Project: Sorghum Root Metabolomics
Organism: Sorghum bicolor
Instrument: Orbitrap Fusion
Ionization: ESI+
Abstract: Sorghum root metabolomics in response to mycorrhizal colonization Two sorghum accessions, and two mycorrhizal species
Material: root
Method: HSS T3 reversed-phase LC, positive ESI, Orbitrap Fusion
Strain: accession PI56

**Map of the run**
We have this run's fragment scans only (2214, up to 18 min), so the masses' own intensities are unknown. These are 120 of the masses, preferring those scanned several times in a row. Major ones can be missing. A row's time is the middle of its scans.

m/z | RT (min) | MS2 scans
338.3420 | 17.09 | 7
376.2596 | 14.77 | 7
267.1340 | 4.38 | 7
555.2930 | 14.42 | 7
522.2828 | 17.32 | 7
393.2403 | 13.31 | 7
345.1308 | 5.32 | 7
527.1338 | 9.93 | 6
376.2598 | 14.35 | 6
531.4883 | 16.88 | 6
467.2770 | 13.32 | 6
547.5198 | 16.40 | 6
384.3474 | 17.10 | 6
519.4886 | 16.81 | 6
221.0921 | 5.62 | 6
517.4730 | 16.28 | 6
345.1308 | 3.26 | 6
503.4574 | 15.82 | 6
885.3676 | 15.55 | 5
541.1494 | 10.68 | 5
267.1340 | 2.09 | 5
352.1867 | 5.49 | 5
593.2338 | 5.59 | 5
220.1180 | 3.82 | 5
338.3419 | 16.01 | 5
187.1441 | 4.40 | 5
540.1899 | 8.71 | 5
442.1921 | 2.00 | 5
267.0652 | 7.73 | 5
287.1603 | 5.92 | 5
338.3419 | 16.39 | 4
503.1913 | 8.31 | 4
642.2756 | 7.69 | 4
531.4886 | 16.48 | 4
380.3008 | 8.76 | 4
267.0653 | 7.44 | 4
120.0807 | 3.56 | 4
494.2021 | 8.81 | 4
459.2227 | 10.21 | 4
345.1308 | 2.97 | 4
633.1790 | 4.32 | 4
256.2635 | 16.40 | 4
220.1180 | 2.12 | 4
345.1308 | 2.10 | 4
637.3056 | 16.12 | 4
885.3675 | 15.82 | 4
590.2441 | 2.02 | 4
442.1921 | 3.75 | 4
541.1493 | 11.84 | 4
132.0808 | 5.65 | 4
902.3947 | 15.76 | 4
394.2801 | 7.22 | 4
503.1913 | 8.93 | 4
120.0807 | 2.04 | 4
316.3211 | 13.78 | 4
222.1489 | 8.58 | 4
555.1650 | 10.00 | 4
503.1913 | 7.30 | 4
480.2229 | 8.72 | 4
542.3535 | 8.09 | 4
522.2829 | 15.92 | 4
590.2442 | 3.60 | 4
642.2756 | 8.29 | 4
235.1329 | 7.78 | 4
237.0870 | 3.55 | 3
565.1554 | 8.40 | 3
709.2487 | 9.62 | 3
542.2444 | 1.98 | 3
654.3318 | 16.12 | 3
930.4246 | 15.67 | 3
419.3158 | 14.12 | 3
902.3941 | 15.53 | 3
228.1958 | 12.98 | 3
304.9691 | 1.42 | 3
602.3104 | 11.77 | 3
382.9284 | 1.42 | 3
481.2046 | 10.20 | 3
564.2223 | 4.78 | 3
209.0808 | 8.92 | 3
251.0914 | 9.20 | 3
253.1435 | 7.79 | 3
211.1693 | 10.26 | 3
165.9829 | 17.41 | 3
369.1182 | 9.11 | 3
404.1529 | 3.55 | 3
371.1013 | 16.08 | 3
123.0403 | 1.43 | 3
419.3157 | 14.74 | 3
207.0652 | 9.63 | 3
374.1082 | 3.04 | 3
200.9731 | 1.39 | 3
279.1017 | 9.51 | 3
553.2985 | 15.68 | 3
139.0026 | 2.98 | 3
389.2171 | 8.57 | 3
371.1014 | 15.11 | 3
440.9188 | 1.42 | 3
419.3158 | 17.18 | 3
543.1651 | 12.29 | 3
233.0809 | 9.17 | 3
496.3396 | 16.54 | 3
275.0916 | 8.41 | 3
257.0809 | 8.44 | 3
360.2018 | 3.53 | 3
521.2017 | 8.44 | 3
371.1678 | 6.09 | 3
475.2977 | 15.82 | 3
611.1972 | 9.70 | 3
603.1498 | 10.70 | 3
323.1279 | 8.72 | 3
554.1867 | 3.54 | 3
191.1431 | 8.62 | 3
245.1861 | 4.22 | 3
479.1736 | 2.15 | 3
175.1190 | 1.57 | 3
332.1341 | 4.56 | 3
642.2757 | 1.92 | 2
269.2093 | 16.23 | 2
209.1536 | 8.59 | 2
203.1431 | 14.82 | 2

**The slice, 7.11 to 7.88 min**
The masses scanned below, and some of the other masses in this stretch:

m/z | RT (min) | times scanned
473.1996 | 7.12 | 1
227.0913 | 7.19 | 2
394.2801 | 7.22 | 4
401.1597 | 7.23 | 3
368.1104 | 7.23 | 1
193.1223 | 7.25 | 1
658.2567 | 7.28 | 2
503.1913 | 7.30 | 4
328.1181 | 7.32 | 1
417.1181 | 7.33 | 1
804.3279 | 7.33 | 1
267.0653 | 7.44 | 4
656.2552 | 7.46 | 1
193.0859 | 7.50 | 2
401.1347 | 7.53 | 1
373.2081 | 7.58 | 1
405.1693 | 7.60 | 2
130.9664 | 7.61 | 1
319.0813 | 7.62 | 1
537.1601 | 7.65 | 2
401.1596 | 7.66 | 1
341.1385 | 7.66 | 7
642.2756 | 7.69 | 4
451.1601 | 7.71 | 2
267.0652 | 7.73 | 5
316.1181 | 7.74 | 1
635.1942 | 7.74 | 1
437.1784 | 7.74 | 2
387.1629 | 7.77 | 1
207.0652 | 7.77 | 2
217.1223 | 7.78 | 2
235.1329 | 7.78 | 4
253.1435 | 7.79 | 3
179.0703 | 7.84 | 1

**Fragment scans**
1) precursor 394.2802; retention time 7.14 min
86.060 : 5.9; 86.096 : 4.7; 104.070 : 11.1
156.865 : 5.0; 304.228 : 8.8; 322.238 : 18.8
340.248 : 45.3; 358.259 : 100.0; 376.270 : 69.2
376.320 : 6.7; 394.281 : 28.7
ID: Ion C19H40NO7+, likely [M+H]+ of C19H39NO7; structure open.

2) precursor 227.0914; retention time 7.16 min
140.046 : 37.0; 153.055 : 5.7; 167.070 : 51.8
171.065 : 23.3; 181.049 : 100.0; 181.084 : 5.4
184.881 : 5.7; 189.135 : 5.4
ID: Tentatively COc1cc(C(=O)CCO)cc(OC)c1O or a related isomer (C11H14O5, [M+H]+). Likely class: Organooxygen compounds.
Peak assignments:
- 140.046 C7H8O3+•
- 153.055 C8H9O3+ (C3H6O2 lost)
- 167.070 C9H11O3+ (C2H4O2 lost)
- 171.065 C8H11O4+ (C3H4O lost)
- 181.049 C9H9O4+ (C2H6O lost)
Ranked candidates for C11H14O5 [M+H]+:
- COc1cc(C(=O)CCO)cc(OC)c1O 0.32
- 3-hydroxy-1-(3-hydroxy-4,5-dimethoxyphenyl)propan-1-one, COc1cc(C(=O)CCO)cc(O)c1OC 0.04
- other 0.64

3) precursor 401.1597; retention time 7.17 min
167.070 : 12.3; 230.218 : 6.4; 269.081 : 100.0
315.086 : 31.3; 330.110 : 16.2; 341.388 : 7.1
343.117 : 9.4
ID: Ion C22H25O7+, likely [M+H]+ of C22H24O7; structure open.
Peak assignments:
- 167.070 C9H11O3+
- 269.081 C16H13O4+ (C6H12O3 lost)
- 343.117 C19H19O6+ (C3H6O lost)

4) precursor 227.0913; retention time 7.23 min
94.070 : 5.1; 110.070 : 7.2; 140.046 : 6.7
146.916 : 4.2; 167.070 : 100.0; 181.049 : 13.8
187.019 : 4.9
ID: Ion C11H15O5+, likely [M+H]+ of C11H14O5; structure open.
Peak assignments:
- 167.070 C9H11O3+ (C2H4O2 lost)
- 181.049 C9H9O4+ (C2H6O lost)

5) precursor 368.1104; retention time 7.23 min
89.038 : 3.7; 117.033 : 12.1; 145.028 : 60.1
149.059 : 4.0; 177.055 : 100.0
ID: Ranked ion formulas (unconfirmed): C18H19NNaO6+ 0.48; C13H23NO9P+ 0.20.

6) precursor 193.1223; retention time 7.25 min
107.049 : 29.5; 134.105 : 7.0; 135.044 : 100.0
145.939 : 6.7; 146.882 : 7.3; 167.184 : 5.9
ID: Ion C12H17O2+, likely [M+H]+ of C12H16O2; structure open.
Peak assignments:
- 107.049 C7H7O+ (C5H10O lost)
- 135.044 C8H7O2+ (C4H10 lost)
Ranked candidates for C12H16O2 [M+H]+:
- Benzyl isovalerate, CC(C)CC(=O)OCc1ccccc1 0.14
- other 0.86

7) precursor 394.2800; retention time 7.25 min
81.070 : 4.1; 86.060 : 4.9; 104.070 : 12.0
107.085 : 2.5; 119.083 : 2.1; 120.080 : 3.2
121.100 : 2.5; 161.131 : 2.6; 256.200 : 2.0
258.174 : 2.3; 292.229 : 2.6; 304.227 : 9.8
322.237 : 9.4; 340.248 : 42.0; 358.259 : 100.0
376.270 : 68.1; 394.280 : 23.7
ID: Ion C19H40NO7+, likely [M+H]+ of C19H39NO7; structure open.

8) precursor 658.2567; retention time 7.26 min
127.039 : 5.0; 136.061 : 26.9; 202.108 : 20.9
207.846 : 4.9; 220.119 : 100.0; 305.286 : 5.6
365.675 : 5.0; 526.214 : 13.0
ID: Ranked ion formulas (unconfirmed): C27H40N5O14+ 0.20. Precursor loses C5H8O4 to 526.214. Fragments with one fitting formula: 136.061 C5H6N5+.

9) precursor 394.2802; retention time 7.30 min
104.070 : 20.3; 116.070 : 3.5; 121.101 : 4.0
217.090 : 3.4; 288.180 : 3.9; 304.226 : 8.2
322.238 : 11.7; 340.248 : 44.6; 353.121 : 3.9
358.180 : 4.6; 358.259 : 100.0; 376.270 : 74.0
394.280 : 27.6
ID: Ion C19H40NO7+, likely [M+H]+ of C19H39NO7; structure open.

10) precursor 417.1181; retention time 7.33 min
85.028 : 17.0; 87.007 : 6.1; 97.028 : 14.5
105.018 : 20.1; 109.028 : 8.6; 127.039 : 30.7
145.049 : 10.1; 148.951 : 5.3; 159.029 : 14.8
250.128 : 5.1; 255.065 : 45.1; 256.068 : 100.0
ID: The ion is C21H21O9+. Likely class: Anthracenes.
Peak assignments:
- 85.028 C4H5O2+
- 87.007 C3H3O3+
- 97.028 C5H5O2+
- 105.018 C3H5O4+
- 109.028 C6H5O2+
- 127.039 C6H7O3+
- 145.049 C6H9O4+
- 159.029 C6H7O5+
- 255.065 C15H11O4+ (C6H10O5 lost)

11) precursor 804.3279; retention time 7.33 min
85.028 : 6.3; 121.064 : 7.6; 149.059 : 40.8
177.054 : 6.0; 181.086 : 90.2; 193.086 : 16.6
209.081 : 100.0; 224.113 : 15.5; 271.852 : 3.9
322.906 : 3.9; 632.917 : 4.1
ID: Fragments with one fitting formula: 121.064 C8H9O+, 85.028 C4H5O2+.

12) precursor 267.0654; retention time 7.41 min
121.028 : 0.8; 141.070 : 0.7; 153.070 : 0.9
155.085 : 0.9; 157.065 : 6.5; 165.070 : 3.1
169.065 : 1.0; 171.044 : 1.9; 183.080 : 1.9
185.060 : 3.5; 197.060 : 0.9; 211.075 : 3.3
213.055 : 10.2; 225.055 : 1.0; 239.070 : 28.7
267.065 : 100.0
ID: Ion C16H11O4+, likely [M+H]+ of C16H10O4; structure open.
Peak assignments:
- 165.070 C13H9+ (C3H2O4 lost)
- 171.044 C11H7O2+ (C5H4O2 lost)
- 183.080 C13H11O+ (C3O3 lost)
- 185.060 C12H9O2+ (C4H2O2 lost)
- 211.075 C14H11O2+ (C2O2 lost)
- 213.055 C13H9O3+ (C3H2O lost)
- 239.070 C15H11O3+ (CO lost)
- 267.065 C16H11O4+ (precursor)

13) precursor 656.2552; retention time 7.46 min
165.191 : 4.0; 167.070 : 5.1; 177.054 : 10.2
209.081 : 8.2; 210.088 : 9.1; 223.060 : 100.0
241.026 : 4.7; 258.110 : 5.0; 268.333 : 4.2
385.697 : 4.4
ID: Best ion formula, uncertain: C30H42NO15+.
Peak assignments:
- 167.070 C9H11O3+
- 177.054 C10H9O3+
- 209.081 C11H13O4+
- 223.060 C11H11O5+

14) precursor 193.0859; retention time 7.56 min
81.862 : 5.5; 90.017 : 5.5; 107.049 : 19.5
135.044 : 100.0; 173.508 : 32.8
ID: Ion C11H13O3+, likely [M+H]+ of C11H12O3; structure open.
Peak assignments:
- 107.049 C7H7O+ (C4H6O2 lost)
- 135.044 C8H7O2+ (C3H6O lost)
Ranked candidates for C11H12O3 [M+H]+:
- Piperonyl acetone, CC(=O)CCc1ccc2c(c1)OCO2 0.28
- Helional, CC(C=O)Cc1ccc2c(c1)OCO2 0.05
- other 0.67

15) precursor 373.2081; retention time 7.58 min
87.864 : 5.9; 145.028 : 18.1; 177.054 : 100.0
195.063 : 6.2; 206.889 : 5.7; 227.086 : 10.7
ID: Ion C16H29N4O6+, likely [M+H]+ of C16H28N4O6; structure open. A better scan would help confirm this.
Peak assignments:
- 145.028 C9H5O2+
- 177.054 C10H9O3+

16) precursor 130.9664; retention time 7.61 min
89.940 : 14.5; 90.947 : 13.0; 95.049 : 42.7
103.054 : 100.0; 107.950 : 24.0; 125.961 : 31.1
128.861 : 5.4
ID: Reads as iron adduct ion (FeC2H5NO2+).

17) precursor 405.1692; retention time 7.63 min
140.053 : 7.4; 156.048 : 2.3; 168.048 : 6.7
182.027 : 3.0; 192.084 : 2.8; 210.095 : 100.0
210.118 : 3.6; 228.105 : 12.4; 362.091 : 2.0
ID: Best ion formula, uncertain: C17H29N2O7S+. This ion alone may not settle the call.
Peak assignments:
- 140.053 C7H10NS+
- 168.048 C8H10NOS+
- 210.095 C11H16NOS+ (C6H13NO6 lost)
- 228.105 C11H18NO2S+ (C6H11NO5 lost)

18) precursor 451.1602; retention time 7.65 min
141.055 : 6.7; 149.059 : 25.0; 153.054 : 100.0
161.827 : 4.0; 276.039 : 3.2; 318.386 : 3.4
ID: Ion C22H27O10+, likely [M+H]+ of C22H26O10; structure open. Likely class: Flavonoids.
Peak assignments:
- 141.055 C7H9O3+
- 149.059 C9H9O2+
- 153.054 C8H9O3+

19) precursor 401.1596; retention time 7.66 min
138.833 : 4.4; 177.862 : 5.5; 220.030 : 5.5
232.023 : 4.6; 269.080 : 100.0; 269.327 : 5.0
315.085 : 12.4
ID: Best ion formula, uncertain: C22H25O7+.
Peak assignments:
- 269.080 C16H13O4+ (C6H12O3 lost)
- 315.085 C17H15O6+ (C5H10O lost)

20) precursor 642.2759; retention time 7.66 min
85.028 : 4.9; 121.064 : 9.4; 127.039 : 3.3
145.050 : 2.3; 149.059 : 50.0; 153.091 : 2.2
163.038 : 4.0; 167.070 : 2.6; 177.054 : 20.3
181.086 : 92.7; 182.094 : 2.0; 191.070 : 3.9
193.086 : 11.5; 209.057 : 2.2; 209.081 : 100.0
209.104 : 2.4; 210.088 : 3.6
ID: Ion C30H44NO14+, likely [M+NH4]+ of C30H40O14; structure open.
Peak assignments:
- 85.028 C4H5O2+
- 121.064 C8H9O+
- 149.059 C9H9O2+
- 177.054 C10H9O3+
- 181.086 C10H13O3+
- 193.086 C11H13O3+
- 209.081 C11H13O4+

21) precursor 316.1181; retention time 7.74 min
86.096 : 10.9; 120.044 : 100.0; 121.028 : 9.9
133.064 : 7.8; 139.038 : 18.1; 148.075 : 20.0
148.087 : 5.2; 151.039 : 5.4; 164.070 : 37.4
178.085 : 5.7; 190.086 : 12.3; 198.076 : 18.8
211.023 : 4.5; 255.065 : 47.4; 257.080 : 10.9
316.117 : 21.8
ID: Best ion formula, uncertain: C17H18NO5+.
Peak assignments:
- 86.096 C5H12N+
- 120.044 C7H6NO+ (C10H12O4 lost)
- 121.028 C7H5O2+ (C10H13NO3 lost)
- 133.064 C9H9O+ (C8H9NO4 lost)
- 139.038 C7H7O3+ (C10H11NO2 lost)
- 148.075 C9H10NO+ (C8H8O4 lost)
- 151.039 C8H7O3+ (C9H11NO2 lost)
- 164.070 C9H10NO2+ (C8H8O3 lost)
- 178.085 C10H12NO2+ (C7H6O3 lost)
- 190.086 C11H12NO2+ (C6H6O3 lost)
- 198.076 C9H12NO4+ (C8H6O lost)
- 255.065 C15H11O4+ (C2H7NO lost)
- 257.080 C15H13O4+ (C2H5NO lost)
- 316.117 C17H18NO5+ (precursor)

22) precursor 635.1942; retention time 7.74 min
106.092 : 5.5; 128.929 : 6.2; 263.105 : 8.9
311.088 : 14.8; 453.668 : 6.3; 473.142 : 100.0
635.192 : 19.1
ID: The ion is C28H36NaO15+.
Peak assignments:
- 311.088 C16H16NaO5+
- 473.142 C24H25O10+
- 635.192 C28H36NaO15+ (precursor)
Ranked candidates for C28H36O15 [M+Na]+:
- COc1c(OC2OC(CO)C(O)C(O)C2O)cc(C(=O)CCc2ccc(O)cc2)cc1OC1OC(CO)C(O)C(O)C1O 0.12
- other 0.88

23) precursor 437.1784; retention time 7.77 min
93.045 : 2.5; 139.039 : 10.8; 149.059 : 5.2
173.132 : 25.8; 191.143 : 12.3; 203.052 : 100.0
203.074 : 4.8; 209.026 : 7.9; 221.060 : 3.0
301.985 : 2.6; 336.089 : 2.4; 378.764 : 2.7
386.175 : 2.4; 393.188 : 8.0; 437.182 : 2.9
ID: Ion C20H30NaO9+, likely [M+Na]+ of C20H30O9; structure open.
Peak assignments:
- 139.039 C7H7O3+
- 149.059 C9H9O2+
- 173.132 C13H17+
- 191.143 C13H19O+
- 203.052 C6H12NaO6+
- 209.026 C4H10NaO8+
- 393.188 C19H30NaO7+ (CO2 lost)
- 437.182 C20H30NaO9+ (precursor)

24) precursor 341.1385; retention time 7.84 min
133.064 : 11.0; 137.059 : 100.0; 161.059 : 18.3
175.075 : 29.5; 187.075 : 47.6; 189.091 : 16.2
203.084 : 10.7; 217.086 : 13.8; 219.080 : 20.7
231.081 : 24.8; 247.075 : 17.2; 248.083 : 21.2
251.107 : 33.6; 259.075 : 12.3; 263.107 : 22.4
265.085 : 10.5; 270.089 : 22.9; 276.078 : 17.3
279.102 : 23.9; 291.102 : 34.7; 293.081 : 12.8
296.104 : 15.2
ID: Tentatively pinoresinol, COc1cc(C2OCC3C(c4ccc(O)c(OC)c4)OCC23)ccc1O or a related isomer (C20H22O6, [M+H-H2O]+).
Peak assignments:
- 133.064 C9H9O+
- 137.059 C8H9O2+
- 161.059 C10H9O2+ (C10H12O3 lost)
- 175.075 C11H11O2+ (C9H10O3 lost)
- 187.075 C12H11O2+ (C8H10O3 lost)
- 189.091 C12H13O2+ (C8H8O3 lost)
- 203.084 C16H11+ (C4H10O5 lost)
- 217.086 C13H13O3+ (C7H8O2 lost)
- 219.080 C16H11O+ (C4H10O4 lost)
- 231.081 C17H11O+
- 247.075 C17H11O2+
- 248.083 C17H12O2+•
- 251.107 C17H15O2+ (C3H6O3 lost)
- 259.075 C18H11O2+
- 263.107 C18H15O2+ (C2H6O3 lost)
- 265.085 C17H13O3+ (C3H8O2 lost)
- 270.089 C16H14O4+•
- 276.078 C18H12O3+•
- 291.102 C19H15O3+
- 296.104 C18H16O4+•
Ranked candidates for C20H22O6 [M+H-H2O]+:
- pinoresinol, COc1cc(C2OCC3C(c4ccc(O)c(OC)c4)OCC23)ccc1O 0.35
- COc1cc(C2c3cc(O)c(OC)cc3CC3C(O)OCC23)ccc1O 0.08
- COc1cc(C2c3cc(O)c(OC)cc3C(O)C3COCC23)ccc1O 0.07
- other 0.50

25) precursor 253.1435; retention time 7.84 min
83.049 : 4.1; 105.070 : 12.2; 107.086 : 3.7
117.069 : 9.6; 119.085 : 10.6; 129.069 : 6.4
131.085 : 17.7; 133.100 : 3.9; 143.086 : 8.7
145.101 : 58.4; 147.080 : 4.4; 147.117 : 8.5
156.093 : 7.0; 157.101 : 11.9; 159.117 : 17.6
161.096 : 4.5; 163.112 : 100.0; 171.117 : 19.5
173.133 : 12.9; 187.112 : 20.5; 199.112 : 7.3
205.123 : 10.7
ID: Ion C14H21O4+, likely [M+H]+ of C14H20O4; structure open.
Peak assignments:
- 83.049 C5H7O+ (C9H14O3 lost)
- 105.070 C8H9+ (C6H12O4 lost)
- 117.069 C9H9+ (C5H12O4 lost)
- 119.085 C9H11+ (C5H10O4 lost)
- 129.069 C10H9+
- 131.085 C10H11+ (C4H10O4 lost)
- 143.086 C11H11+
- 145.101 C11H13+ (C3H8O4 lost)
- 147.080 C10H11O+ (C4H10O3 lost)
- 147.117 C11H15+ (C3H6O4 lost)
- 157.101 C12H13+
- 159.117 C12H15+ (C2H6O4 lost)
- 161.096 C11H13O+ (C3H8O3 lost)
- 163.112 C11H15O+ (C3H6O3 lost)
- 171.117 C13H15+
- 173.133 C13H17+ (CH4O4 lost)
- 187.112 C13H15O+
- 199.112 C14H15O+ (3 H2O lost)
- 205.123 C13H17O2+ (CH4O2 lost)

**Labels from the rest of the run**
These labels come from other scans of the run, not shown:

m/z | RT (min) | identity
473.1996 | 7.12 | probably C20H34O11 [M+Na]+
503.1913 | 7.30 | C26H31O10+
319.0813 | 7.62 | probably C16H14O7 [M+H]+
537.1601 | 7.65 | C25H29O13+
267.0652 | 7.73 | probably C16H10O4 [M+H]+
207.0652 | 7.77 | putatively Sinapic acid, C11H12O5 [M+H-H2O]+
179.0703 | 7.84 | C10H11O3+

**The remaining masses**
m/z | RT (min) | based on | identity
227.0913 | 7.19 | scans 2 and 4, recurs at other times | tentatively COc1cc(C(=O)CCO)cc(OC)c1O or an isomer, C11H14O5 [M+H]+ (perhaps background, or a peak's tail)
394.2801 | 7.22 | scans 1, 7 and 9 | probably C19H39NO7 [M+H]+
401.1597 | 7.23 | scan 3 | probably C22H24O7 [M+H]+
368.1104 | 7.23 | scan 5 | unassigned
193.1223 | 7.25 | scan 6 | probably C12H16O2 [M+H]+
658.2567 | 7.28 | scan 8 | unassigned
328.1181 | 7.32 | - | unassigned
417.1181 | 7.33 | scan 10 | C21H21O9+
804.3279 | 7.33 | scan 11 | unassigned
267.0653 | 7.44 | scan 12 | probably C16H10O4 [M+H]+
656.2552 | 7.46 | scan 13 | tentatively C30H42NO15+
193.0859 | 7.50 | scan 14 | probably C11H12O3 [M+H]+
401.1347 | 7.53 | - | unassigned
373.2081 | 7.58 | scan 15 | probably C16H28N4O6 [M+H]+
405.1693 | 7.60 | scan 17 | tentatively C17H29N2O7S+
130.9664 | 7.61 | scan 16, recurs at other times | probably an iron adduct ion (perhaps background, or a peak's tail)
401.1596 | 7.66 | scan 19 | tentatively C22H25O7+
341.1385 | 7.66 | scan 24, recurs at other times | tentatively pinoresinol or an isomer, C20H22O6 [M+H-H2O]+ (perhaps background, or a peak's tail)
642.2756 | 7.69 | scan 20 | probably C30H40O14 [M+NH4]+
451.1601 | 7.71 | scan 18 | probably C22H26O10 [M+H]+
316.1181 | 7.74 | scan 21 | tentatively C17H18NO5+
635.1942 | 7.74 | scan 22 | C28H36NaO15+
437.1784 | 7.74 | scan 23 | probably C20H30O9 [M+Na]+
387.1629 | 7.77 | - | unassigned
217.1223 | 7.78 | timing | probably [M+H-2H2O]+ of the molecule that gives 253.1435 (C14H20O4)
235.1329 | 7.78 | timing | probably [M+H-H2O]+ of the molecule that gives 253.1435 (C14H20O4)
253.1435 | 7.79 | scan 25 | probably C14H20O4 [M+H]+

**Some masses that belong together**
- At 7.79 min, 3 masses probably come from one molecule, C14H20O4: 253.1435 [M+H]+, 235.1329 [M+H-H2O]+ and 217.1223 [M+H-2H2O]+.